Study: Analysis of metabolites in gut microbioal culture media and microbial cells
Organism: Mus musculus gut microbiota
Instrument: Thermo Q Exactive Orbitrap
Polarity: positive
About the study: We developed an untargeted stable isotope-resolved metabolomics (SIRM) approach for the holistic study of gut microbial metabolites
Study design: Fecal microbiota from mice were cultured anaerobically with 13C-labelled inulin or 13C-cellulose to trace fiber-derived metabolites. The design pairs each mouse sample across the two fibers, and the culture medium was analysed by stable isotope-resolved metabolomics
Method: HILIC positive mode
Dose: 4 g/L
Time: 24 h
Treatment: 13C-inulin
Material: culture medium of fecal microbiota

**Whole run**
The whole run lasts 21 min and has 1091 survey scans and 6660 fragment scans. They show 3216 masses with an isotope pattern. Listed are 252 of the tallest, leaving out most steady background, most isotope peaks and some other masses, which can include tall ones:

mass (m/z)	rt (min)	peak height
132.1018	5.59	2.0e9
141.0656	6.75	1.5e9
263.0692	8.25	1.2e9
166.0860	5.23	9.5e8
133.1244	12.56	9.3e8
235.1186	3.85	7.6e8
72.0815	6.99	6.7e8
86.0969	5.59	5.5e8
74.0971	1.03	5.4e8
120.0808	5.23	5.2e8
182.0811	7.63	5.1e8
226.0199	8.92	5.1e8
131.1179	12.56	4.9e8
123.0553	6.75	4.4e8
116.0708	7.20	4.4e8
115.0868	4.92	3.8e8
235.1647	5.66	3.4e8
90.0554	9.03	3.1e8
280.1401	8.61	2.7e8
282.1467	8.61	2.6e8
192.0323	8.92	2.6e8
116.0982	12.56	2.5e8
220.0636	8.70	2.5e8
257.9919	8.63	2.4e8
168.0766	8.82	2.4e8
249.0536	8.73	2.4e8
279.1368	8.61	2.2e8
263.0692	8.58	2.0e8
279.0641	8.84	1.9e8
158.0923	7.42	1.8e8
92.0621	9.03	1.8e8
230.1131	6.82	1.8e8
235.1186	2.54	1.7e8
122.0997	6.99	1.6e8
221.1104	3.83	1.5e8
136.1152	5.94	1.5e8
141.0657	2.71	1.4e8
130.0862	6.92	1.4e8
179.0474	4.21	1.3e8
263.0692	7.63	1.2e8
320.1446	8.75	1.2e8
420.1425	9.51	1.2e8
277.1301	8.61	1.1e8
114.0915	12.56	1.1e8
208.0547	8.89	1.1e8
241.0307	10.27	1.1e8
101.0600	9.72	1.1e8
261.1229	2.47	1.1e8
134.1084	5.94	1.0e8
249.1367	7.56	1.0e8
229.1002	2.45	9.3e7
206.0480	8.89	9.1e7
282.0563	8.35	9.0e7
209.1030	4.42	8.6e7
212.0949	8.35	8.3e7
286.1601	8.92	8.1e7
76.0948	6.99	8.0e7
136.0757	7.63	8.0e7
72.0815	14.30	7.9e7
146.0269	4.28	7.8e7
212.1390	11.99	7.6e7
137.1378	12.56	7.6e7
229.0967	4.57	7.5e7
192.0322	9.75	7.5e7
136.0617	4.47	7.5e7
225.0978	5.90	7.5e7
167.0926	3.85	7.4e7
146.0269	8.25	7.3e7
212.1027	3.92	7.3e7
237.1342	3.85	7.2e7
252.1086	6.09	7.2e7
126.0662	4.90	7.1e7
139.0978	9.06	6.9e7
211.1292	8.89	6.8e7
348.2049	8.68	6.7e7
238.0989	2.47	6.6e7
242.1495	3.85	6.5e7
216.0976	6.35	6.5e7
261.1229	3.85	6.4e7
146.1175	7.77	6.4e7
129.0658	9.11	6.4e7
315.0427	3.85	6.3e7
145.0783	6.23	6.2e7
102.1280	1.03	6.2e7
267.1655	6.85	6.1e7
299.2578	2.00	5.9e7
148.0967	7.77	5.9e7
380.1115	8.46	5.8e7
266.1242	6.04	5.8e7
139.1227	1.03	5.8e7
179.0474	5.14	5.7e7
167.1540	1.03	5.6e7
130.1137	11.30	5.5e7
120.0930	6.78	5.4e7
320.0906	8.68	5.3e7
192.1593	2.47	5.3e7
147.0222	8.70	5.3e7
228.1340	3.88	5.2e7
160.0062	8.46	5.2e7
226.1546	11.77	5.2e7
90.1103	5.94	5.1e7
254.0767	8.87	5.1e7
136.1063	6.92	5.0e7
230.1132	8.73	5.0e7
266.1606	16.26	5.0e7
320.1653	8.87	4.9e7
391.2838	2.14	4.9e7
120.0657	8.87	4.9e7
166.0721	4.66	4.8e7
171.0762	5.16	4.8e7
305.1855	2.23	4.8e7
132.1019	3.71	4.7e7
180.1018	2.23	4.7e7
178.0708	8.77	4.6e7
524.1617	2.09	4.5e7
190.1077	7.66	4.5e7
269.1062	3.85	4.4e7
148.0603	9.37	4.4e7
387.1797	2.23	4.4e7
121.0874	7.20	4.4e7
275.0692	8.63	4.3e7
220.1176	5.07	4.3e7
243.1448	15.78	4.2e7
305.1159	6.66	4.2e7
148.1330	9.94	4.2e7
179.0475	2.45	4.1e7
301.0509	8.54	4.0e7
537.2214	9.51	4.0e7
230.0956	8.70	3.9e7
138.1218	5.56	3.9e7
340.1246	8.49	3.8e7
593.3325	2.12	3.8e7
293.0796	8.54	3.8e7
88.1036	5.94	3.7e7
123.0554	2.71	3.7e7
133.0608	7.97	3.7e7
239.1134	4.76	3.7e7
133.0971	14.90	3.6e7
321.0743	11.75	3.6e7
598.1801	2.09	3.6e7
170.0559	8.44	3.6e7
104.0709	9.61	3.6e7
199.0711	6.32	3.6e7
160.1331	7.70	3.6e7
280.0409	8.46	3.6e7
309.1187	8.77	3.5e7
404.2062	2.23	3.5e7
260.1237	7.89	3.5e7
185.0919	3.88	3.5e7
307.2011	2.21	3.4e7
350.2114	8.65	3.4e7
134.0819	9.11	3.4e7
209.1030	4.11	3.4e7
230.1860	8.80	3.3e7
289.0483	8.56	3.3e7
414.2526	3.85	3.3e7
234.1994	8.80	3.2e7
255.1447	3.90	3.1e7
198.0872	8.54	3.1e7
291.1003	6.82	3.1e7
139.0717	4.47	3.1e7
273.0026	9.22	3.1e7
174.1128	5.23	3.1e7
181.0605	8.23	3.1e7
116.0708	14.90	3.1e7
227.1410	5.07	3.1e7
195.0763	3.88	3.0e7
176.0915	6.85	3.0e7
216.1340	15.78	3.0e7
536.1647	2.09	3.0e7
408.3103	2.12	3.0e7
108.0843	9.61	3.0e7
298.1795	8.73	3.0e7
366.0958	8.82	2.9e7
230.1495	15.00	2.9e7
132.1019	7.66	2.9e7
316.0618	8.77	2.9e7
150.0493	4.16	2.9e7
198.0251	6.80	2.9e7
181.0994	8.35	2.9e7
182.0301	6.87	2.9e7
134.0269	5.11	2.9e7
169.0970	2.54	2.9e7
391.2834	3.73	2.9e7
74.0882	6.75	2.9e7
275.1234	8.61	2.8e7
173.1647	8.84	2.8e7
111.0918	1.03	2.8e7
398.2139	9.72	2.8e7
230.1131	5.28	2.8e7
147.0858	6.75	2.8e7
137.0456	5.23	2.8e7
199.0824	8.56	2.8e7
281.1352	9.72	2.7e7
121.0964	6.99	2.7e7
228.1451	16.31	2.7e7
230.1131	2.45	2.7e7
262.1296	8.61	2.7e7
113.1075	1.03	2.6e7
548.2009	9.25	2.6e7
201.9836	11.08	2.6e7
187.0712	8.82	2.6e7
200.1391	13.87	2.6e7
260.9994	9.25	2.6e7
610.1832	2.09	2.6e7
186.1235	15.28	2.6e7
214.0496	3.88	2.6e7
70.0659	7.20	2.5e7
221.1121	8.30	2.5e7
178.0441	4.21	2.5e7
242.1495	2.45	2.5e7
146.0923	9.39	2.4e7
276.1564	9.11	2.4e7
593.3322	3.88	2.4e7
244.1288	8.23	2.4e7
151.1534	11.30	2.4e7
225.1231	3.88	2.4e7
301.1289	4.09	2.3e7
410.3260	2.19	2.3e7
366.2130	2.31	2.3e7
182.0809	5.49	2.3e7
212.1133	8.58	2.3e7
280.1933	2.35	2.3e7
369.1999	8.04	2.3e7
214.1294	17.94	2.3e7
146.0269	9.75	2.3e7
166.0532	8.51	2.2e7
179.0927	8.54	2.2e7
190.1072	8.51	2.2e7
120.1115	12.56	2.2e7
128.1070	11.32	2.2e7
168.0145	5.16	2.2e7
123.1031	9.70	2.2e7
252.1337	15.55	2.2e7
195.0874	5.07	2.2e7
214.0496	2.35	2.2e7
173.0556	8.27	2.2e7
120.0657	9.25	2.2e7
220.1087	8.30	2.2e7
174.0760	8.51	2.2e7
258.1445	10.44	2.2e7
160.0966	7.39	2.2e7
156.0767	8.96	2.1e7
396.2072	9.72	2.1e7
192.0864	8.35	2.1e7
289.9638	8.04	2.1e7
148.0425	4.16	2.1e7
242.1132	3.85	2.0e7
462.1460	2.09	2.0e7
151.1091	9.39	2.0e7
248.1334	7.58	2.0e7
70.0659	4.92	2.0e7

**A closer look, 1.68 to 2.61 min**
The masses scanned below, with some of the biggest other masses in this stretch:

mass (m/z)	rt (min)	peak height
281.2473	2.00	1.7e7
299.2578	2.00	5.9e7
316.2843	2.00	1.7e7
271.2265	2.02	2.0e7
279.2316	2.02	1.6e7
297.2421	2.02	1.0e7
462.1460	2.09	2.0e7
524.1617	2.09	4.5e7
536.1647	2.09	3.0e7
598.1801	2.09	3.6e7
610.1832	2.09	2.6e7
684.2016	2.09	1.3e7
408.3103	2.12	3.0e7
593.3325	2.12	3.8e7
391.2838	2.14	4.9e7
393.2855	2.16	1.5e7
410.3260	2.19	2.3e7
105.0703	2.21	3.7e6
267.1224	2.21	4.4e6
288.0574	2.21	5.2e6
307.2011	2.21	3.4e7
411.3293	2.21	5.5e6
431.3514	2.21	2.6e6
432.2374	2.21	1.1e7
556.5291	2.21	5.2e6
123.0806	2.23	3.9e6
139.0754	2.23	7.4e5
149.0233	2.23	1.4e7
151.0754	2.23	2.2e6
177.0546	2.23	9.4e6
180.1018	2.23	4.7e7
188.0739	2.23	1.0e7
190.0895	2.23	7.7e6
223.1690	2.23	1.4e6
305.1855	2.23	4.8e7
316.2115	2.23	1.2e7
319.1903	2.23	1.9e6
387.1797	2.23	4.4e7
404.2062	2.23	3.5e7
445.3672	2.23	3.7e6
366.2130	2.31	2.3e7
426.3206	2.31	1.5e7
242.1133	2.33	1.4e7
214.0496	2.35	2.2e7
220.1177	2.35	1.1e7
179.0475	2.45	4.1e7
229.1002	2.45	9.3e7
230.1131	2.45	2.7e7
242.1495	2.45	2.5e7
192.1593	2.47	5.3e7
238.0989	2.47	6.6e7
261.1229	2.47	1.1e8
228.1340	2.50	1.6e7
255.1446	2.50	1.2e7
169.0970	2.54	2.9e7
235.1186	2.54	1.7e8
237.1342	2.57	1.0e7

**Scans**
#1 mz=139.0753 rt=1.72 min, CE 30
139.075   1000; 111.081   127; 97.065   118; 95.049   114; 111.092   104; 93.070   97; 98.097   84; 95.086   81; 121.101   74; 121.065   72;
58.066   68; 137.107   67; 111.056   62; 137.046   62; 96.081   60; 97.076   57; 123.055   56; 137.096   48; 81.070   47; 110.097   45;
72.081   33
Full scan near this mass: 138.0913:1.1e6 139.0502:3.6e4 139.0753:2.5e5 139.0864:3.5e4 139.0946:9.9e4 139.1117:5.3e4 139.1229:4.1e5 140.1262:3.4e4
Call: Likely formula C8H10O2 ([M+H]+, ion C8H11O2+). The spectrum may be mixed.

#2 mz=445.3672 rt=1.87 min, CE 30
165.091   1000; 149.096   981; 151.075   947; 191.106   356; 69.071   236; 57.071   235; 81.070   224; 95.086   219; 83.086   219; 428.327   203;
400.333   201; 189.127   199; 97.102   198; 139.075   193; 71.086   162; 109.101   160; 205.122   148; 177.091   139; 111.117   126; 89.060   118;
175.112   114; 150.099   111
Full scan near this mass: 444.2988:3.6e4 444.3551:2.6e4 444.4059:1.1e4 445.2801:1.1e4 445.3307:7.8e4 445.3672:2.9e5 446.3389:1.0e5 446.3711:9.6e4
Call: Best ion formula, uncertain: C29H49O3+. (p = 0.67).
Fragment ions:
m/z 400.333 C27H44O2+•
m/z 205.122 C13H17O2+
m/z 191.106 C12H15O2+
m/z 189.127 C13H17O+
m/z 177.091 C11H13O2+
m/z 175.112 C12H15O+
m/z 165.091 C10H13O2+
m/z 151.075 C9H11O2+
m/z 149.096 C10H13O+
m/z 139.075 C8H11O2+
m/z 111.117 C8H15+
m/z 109.101 C8H13+
m/z 97.102 C7H13+
m/z 95.086 C7H11+
m/z 83.086 C6H11+
m/z 81.070 C6H9+
m/z 71.086 C5H11+
m/z 69.071 C5H9+
m/z 57.071 C4H9+

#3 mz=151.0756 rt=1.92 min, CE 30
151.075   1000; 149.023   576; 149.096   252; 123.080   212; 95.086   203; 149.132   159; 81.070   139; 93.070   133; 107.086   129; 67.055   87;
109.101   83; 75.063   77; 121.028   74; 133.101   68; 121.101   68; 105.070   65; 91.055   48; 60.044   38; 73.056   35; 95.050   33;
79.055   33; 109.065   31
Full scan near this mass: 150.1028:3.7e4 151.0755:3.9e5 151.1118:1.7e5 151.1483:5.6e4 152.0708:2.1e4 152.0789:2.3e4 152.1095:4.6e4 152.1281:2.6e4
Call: Comes out with scan 2, which has this ion among its fragments, so it may be a piece formed before the scan. From this scan alone: Ion formula C9H11O2+; adduct and structure open. May be an in-source fragment.

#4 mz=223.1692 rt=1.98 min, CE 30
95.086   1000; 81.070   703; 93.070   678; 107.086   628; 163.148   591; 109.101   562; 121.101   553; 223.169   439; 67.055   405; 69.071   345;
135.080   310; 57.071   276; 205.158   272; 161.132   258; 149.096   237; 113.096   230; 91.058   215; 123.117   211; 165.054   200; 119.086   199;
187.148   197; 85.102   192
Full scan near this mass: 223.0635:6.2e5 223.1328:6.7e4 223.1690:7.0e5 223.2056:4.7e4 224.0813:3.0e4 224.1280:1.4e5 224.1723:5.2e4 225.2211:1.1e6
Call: Ion formula C14H23O2+; adduct and structure open. (p = 1.00).
Fragment ions:
m/z 223.169 C14H23O2+ precursor
m/z 205.158 C14H21O+ (loss of H2O)
m/z 187.148 C14H19+ (loss of 2 H2O)
m/z 163.148 C12H19+ (loss of C2H4O2)
m/z 161.132 C12H17+ (loss of C2H6O2)
m/z 149.096 C10H13O+ (loss of C4H10O)
m/z 135.080 C9H11O+ (loss of C5H12O)
m/z 123.117 C9H15+
m/z 121.101 C9H13+
m/z 119.086 C9H11+
m/z 113.096 C7H13O+
m/z 109.101 C8H13+
m/z 107.086 C8H11+
m/z 95.086 C7H11+
m/z 93.070 C7H9+
m/z 85.102 C6H13+
m/z 81.070 C6H9+
m/z 69.071 C5H9+
m/z 67.055 C5H7+
m/z 57.071 C4H9+

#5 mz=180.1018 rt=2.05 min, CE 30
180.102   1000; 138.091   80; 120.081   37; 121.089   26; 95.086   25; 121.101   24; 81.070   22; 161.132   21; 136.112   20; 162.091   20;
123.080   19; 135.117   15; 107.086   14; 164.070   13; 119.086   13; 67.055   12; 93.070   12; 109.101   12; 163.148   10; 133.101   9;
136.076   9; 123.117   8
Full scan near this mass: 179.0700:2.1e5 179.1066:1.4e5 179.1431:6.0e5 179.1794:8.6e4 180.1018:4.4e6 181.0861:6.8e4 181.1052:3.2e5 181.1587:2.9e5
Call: Ion formula C10H14NO2+; adduct and structure open. (p = 0.98).
Fragment ions:
m/z 180.102 C10H14NO2+ precursor
m/z 164.070 C9H10NO2+ (loss of CH4)
m/z 162.091 C10H12NO+ (loss of H2O)
m/z 138.091 C8H12NO+ (loss of C2H2O)
m/z 136.112 C9H14N+ (loss of CO2)
m/z 136.076 C8H10NO+ (loss of C2H4O)
m/z 123.080 C8H11O+ (loss of C2H3NO)
m/z 121.101 C9H13+ (loss of CHNO2)
m/z 121.089 C8H11N+•
m/z 120.081 C8H10N+ (loss of C2H4O2)
m/z 119.086 C9H11+ (loss of CH3NO2)
m/z 109.101 C8H13+ (loss of C2HNO2)
m/z 107.086 C8H11+ (loss of C2H3NO2)
m/z 95.086 C7H11+ (loss of C3H3NO2)
m/z 93.070 C7H9+ (loss of C3H5NO2)
m/z 81.070 C6H9+ (loss of C4H5NO2)
m/z 67.055 C5H7+

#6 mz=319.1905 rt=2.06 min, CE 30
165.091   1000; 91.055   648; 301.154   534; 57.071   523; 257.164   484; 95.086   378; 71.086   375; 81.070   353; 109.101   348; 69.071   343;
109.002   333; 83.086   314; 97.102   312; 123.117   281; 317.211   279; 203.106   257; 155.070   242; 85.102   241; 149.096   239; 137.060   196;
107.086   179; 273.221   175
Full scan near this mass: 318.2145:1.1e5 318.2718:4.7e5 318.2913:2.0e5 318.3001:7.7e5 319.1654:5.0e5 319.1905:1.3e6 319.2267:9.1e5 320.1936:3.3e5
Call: Best ion formula, uncertain: C19H27O4+. (p = 0.87) The spectrum may be mixed.
Fragment ions:
m/z 203.106 C13H15O2+
m/z 165.091 C10H13O2+
m/z 155.070 C8H11O3+
m/z 149.096 C10H13O+
m/z 137.060 C8H9O2+
m/z 123.117 C9H15+
m/z 109.101 C8H13+
m/z 107.086 C8H11+
m/z 97.102 C7H13+
m/z 95.086 C7H11+
m/z 91.055 C7H7+
m/z 85.102 C6H13+
m/z 83.086 C6H11+
m/z 81.070 C6H9+
m/z 71.086 C5H11+
m/z 69.071 C5H9+
m/z 57.071 C4H9+

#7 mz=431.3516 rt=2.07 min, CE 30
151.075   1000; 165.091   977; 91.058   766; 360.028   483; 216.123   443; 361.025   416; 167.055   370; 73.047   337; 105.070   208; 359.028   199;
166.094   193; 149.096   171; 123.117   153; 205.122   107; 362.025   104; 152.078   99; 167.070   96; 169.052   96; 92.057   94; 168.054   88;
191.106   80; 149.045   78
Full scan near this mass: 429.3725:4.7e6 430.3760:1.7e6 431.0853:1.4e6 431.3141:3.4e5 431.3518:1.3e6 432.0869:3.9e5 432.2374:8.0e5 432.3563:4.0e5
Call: Best ion formula, uncertain: C28H47O3+. The call may need more than this one scan. Much of the strong signal is not assigned to this ion. The spectrum may be mixed.

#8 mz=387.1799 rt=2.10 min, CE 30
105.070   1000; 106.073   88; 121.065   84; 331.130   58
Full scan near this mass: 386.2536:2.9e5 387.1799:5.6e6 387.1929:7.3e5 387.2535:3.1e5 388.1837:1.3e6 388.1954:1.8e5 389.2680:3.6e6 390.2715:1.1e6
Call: [M+H]+ of C22H26O6; best candidate, uncertain: Cc1ccc(C2OC3COC(c4ccc(C)cc4)OC3C(C(O)CO)O2)cc1. (p = 0.50).
Chance of each structure for C22H26O6 [M+H]+:
Cc1ccc(C2OC3COC(c4ccc(C)cc4)OC3C(C(O)CO)O2)cc1 0.50
Cc1ccc(C2OCC(C3OC(c4ccc(C)cc4)OC3C(O)CO)O2)cc1 0.05
Cc1ccc(C2OCC(C(O)C(O)C3COC(c4ccc(C)cc4)O3)O2)cc1 0.04
not listed 0.41
Fragment ions:
m/z 121.065 C8H9O+
m/z 105.070 C8H9+

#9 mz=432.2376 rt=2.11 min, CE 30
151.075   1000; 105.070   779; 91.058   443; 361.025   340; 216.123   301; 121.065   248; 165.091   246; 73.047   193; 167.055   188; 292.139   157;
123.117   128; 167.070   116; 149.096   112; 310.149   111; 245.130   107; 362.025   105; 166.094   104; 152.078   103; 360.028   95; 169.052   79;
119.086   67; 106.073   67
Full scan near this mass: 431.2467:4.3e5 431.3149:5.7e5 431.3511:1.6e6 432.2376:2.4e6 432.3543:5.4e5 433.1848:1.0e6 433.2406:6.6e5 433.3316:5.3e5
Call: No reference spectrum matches. No confident formula. Low-mass fragments fit 149.096 C10H13O+, 123.117 C9H15+, 121.065 C8H9O+, 119.086 C9H11+, 105.070 C8H9+.

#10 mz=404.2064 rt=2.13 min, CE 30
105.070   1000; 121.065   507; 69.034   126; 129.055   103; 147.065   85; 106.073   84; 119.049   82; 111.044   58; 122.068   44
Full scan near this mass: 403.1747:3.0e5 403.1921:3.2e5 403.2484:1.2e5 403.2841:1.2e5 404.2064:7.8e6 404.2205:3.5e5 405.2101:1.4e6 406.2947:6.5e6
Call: Elutes with scan 8, and the two masses fit one molecule, C22H26O6, as [M+H]+ there and [M+NH4]+ here. The ion is then C22H30NO6+.
Fragment ions:
m/z 147.065 C6H11O4+
m/z 129.055 C6H9O3+
m/z 121.065 C8H9O+
m/z 119.049 C8H7O+
m/z 111.044 C6H7O2+
m/z 105.070 C8H9+
m/z 69.034 C4H5O+

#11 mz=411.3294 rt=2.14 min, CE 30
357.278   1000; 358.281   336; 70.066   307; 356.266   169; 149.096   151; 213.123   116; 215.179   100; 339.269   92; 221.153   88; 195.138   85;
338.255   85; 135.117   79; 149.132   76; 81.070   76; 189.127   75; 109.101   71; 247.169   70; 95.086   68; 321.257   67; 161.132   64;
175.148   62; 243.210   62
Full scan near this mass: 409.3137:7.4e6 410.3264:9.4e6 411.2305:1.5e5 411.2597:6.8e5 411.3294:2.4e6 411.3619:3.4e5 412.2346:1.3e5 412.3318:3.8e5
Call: Ion formula C24H44NO4+; adduct and structure open. (p = 0.98) Class: Steroids and steroid derivatives. What was isolated is the M+1 isotope of that ion.

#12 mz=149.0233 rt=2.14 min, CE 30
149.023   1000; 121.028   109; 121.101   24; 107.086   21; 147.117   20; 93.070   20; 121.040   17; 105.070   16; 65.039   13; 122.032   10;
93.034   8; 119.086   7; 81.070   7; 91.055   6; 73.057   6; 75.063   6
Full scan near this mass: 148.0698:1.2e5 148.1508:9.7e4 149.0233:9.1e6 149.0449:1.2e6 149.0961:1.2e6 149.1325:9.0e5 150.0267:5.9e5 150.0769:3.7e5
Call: Ion formula C8H5O3+; adduct and structure open. (p = 1.00).
Fragment ions:
m/z 149.023 C8H5O3+ precursor
m/z 121.028 C7H5O2+ (loss of CO)
m/z 93.034 C6H5O+ (loss of C2O2)
m/z 65.039 C5H5+ (loss of C3O3)

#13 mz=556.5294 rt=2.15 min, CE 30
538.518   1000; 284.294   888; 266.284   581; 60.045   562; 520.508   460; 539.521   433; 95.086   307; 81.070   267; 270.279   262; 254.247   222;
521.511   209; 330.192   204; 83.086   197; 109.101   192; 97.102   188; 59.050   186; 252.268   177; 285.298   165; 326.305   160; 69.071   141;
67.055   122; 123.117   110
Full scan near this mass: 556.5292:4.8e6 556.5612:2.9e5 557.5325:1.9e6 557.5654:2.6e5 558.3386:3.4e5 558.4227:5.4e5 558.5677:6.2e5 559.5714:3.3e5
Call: Ion formula C34H70NO4+; adduct and structure open. (p = 1.00). Class: Sphingolipids.
Fragment ions:
m/z 520.508 C34H66NO2+ (loss of 2 H2O)
m/z 326.305 C20H40NO2+
m/z 284.294 C18H38NO+
m/z 270.279 C17H36NO+
m/z 266.284 C18H36N+
m/z 254.247 C16H32NO+
m/z 252.268 C17H34N+
m/z 123.117 C9H15+
m/z 109.101 C8H13+
m/z 97.102 C7H13+
m/z 95.086 C7H11+
m/z 83.086 C6H11+
m/z 81.070 C6H9+
m/z 69.071 C5H9+
m/z 67.055 C5H7+
m/z 60.045 C2H6NO+
m/z 59.050 C3H7O+

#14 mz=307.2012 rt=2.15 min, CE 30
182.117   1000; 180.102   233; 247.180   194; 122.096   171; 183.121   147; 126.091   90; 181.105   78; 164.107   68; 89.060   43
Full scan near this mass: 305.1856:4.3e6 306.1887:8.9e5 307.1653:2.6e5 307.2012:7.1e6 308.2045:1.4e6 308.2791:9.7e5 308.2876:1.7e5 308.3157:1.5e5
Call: Likely formula C17H26N2O3 ([M+H]+, ion C17H27N2O3+). (p = 0.79).
Fragment ions:
m/z 247.180 C15H23N2O+ (loss of C2H4O2)
m/z 182.117 C10H16NO2+
m/z 180.102 C10H14NO2+
m/z 164.107 C10H14NO+
m/z 126.091 C7H12NO+
m/z 122.096 C8H12N+

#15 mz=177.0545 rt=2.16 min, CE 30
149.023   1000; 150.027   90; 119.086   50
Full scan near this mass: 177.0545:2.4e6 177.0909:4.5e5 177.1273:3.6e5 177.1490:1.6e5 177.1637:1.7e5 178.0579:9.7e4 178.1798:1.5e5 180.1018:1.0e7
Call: Best ion formula, uncertain: C10H9O3+. The call may need more than this one scan. (p = 0.84).
Chance of each structure for C10H10O4 [M+H-H2O]+:
Monoethyl phthalate, CCOC(=O)c1ccccc1C(=O)O 0.26
not listed 0.74
Fragment ions:
m/z 149.023 C8H5O3+ (loss of C2H4)

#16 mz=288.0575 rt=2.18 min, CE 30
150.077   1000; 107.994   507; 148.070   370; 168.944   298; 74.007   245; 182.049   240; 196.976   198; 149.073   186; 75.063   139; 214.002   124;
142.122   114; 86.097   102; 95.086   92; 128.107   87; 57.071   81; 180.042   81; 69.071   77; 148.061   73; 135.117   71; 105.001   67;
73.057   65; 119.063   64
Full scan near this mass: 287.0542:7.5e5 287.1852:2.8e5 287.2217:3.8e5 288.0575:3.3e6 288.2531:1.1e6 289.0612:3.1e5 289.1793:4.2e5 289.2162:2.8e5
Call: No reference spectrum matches. No confident formula. Losses from the precursor: C6H12O6 to 107.994. Low-mass fragments fit 86.097 C5H12N+, 69.071 C5H9+.

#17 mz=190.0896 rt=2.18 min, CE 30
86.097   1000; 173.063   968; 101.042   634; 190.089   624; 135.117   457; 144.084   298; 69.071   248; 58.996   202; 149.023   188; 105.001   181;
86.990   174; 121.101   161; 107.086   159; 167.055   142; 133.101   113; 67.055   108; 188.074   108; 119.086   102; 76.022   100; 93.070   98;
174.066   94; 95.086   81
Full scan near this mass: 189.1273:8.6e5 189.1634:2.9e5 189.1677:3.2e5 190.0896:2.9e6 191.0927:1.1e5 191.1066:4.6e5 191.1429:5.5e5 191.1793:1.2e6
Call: Likely formula C8H15NO2S ([M+H]+, ion C8H16NO2S+). (p = 0.99).
Chance of each structure for C8H15NO2S [M+H]+:
2-butyl-1,3-thiazolidine-4-carboxylic acid, CCCCC1NC(C(=O)O)CS1 0.10
not listed 0.90
Fragment ions:
m/z 190.089 C8H16NO2S+ precursor
m/z 173.063 C8H13O2S+ (loss of NH3)
m/z 144.084 C7H14NS+ (loss of CH2O2)
m/z 107.086 C8H11+
m/z 105.001 C3H5O2S+ (loss of C5H11N)
m/z 101.042 C5H9S+ (loss of C3H7NO2)
m/z 95.086 C7H11+ (loss of CH5NO2S)
m/z 93.070 C7H9+
m/z 86.990 C3H3OS+
m/z 86.097 C5H12N+
m/z 76.022 C2H6NS+
m/z 69.071 C5H9+
m/z 67.055 C5H7+
m/z 58.996 C2H3S+

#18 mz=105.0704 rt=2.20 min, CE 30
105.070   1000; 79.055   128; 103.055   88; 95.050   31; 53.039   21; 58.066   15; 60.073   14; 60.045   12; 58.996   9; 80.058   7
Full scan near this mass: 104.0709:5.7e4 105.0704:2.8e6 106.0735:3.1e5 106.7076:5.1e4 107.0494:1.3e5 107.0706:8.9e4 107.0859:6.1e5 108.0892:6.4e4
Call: Comes out with scan 8, whose fragments include this mass, so it may be a piece formed before the scan. Going by this scan only: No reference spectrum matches. No confident formula. Low-mass fragments fit 103.055 C8H7+, 79.055 C6H7+.

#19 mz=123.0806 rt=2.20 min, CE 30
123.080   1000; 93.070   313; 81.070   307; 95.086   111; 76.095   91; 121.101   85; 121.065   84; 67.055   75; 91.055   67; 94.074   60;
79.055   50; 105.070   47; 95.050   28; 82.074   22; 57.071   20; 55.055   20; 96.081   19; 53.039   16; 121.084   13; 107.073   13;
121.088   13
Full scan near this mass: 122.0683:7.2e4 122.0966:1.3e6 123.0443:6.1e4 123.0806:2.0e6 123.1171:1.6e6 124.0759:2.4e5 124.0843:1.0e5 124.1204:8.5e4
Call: Appears at about the same time as scan 5, which has this ion among its fragments, so it may be a piece formed before the scan. Without that clue: Likely formula C8H10O ([M+H]+, ion C8H11O+). (p = 0.97).
Fragment ions:
m/z 123.080 C8H11O+ precursor
m/z 105.070 C8H9+ (loss of H2O)
m/z 95.086 C7H11+ (loss of CO)
m/z 95.050 C6H7O+ (loss of C2H4)
m/z 93.070 C7H9+ (loss of CH2O)
m/z 91.055 C7H7+ (loss of CH4O)
m/z 81.070 C6H9+ (loss of C2H2O)
m/z 79.055 C6H7+ (loss of C2H4O)
m/z 67.055 C5H7+ (loss of C3H4O)
m/z 57.071 C4H9+ (loss of C4H2O)
m/z 55.055 C4H7+ (loss of C4H4O)
m/z 53.039 C4H5+ (loss of C4H6O)

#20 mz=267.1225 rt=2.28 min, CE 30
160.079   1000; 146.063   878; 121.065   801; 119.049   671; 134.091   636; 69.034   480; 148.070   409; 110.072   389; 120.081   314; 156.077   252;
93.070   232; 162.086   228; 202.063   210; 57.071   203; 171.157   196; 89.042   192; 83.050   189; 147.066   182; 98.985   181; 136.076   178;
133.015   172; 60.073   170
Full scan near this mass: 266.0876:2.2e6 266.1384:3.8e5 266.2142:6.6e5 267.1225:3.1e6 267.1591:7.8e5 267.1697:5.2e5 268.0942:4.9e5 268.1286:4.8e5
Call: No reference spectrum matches. No confident formula. Losses from the precursor: C6H10O4 to 121.065. Low-mass fragments fit 136.076 C8H10NO+, 121.065 C8H9O+, 120.081 C8H10N+, 110.072 C5H8N3+, 93.070 C7H9+, 83.050 C5H7O+, 69.034 C4H5O+. Possible markers: 136.076 (tyrosine immonium), 120.081 (phenylalanine immonium), 110.072 (histidine immonium).

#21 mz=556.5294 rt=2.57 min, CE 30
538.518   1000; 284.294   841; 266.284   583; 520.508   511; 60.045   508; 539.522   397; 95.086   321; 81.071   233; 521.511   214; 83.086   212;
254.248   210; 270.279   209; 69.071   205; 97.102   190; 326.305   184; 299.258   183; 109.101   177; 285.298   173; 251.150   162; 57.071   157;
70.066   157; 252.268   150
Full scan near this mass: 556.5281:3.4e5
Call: Likely the lipid Cer 34:0;O3 (C34H69NO4, [M+H]+). (p = 0.81).
Fragment ions:
m/z 538.518 C34H68NO3+ (loss of H2O)
m/z 520.508 C34H66NO2+ (loss of 2 H2O)
m/z 326.305 C20H40NO2+
m/z 299.258 C18H35O3+
m/z 284.294 C18H38NO+
m/z 270.279 C17H36NO+
m/z 266.284 C18H36N+
m/z 254.248 C16H32NO+
m/z 252.268 C17H34N+
m/z 109.101 C8H13+
m/z 97.102 C7H13+
m/z 95.086 C7H11+
m/z 83.086 C6H11+
m/z 81.071 C6H9+
m/z 70.066 C4H8N+
m/z 69.071 C5H9+
m/z 60.045 C2H6NO+
m/z 57.071 C4H9+

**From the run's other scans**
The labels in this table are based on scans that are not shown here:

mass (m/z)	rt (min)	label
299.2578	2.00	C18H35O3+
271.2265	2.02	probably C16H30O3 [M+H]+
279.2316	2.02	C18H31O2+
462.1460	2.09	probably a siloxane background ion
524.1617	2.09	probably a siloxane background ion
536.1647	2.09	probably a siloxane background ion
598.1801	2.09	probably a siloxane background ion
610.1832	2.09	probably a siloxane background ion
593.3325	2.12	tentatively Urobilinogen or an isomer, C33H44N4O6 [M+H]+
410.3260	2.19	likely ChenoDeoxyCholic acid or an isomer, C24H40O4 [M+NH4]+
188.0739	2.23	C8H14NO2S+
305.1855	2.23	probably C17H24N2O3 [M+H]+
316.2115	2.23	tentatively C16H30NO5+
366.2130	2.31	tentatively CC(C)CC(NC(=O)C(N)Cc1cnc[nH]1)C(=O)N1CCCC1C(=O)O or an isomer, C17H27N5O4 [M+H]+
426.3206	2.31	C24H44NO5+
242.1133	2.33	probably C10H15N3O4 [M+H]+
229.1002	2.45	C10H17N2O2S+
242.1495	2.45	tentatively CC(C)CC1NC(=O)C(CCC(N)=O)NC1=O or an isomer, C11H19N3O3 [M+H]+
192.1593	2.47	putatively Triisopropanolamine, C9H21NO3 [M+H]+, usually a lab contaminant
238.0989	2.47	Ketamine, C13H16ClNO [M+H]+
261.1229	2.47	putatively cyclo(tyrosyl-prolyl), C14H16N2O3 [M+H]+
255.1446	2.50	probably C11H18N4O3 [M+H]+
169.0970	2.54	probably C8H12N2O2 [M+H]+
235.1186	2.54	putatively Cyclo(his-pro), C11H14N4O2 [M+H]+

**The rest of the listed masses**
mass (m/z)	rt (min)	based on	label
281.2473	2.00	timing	probably [M+H-H2O]+ of the molecule that gives 299.2578 (C18H34O3)
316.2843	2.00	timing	probably [M+NH4]+ of the molecule that gives 299.2578 (C18H34O3)
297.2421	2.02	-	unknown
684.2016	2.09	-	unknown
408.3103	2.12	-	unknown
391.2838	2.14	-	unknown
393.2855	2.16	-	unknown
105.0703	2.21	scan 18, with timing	probably an in-source fragment of the molecule that gives 387.1797 (C22H26O6)
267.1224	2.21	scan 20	unknown
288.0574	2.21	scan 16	unknown
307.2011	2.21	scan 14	probably C17H26N2O3 [M+H]+
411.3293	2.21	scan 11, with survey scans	probably an isotope peak of 410.3260
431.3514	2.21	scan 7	tentatively C28H47O3+ (the spectrum may be mixed)
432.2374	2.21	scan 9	unknown
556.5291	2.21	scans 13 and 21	likely Cer 34:0;O3, C34H69NO4 [M+H]+
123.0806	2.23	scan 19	probably C8H10O [M+H]+
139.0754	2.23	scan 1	probably C8H10O2 [M+H]+ (the spectrum may be mixed)
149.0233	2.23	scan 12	C8H5O3+
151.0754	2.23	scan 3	probably C9H11O2+
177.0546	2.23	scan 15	tentatively C10H9O3+
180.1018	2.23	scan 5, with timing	C10H14NO2+, probably an in-source fragment of the molecule that gives 307.2011 (C17H26N2O3)
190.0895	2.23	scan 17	probably C8H15NO2S [M+H]+
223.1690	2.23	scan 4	C14H23O2+
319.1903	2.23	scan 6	tentatively C19H27O4+ (the spectrum may be mixed)
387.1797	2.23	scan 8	tentatively Cc1ccc(C2OC3COC(c4ccc(C)cc4)OC3C(C(O)CO)O2)cc1, C22H26O6 [M+H]+
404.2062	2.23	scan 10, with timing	probably [M+NH4]+ of the molecule that gives 387.1797 (C22H26O6)
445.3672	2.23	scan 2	tentatively C29H49O3+
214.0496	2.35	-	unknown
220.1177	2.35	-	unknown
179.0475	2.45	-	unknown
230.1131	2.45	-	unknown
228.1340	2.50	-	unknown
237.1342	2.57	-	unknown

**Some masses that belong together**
- At 2.00 min, 3 masses probably come from one molecule, C18H34O3: 299.2578 [M+H]+, 316.2843 [M+NH4]+ and 281.2473 [M+H-H2O]+.
- At 2.21 min, 2 masses probably come from one molecule, C17H26N2O3: 307.2011 [M+H]+ and 180.1018 fragment.
- At 2.23 min, 3 masses probably come from one molecule, tentatively Cc1ccc(C2OC3COC(c4ccc(C)cc4)OC3C(C(O)CO)O2)cc1 (C22H26O6): 387.1797 [M+H]+, 404.2062 [M+NH4]+ and 105.0703 fragment.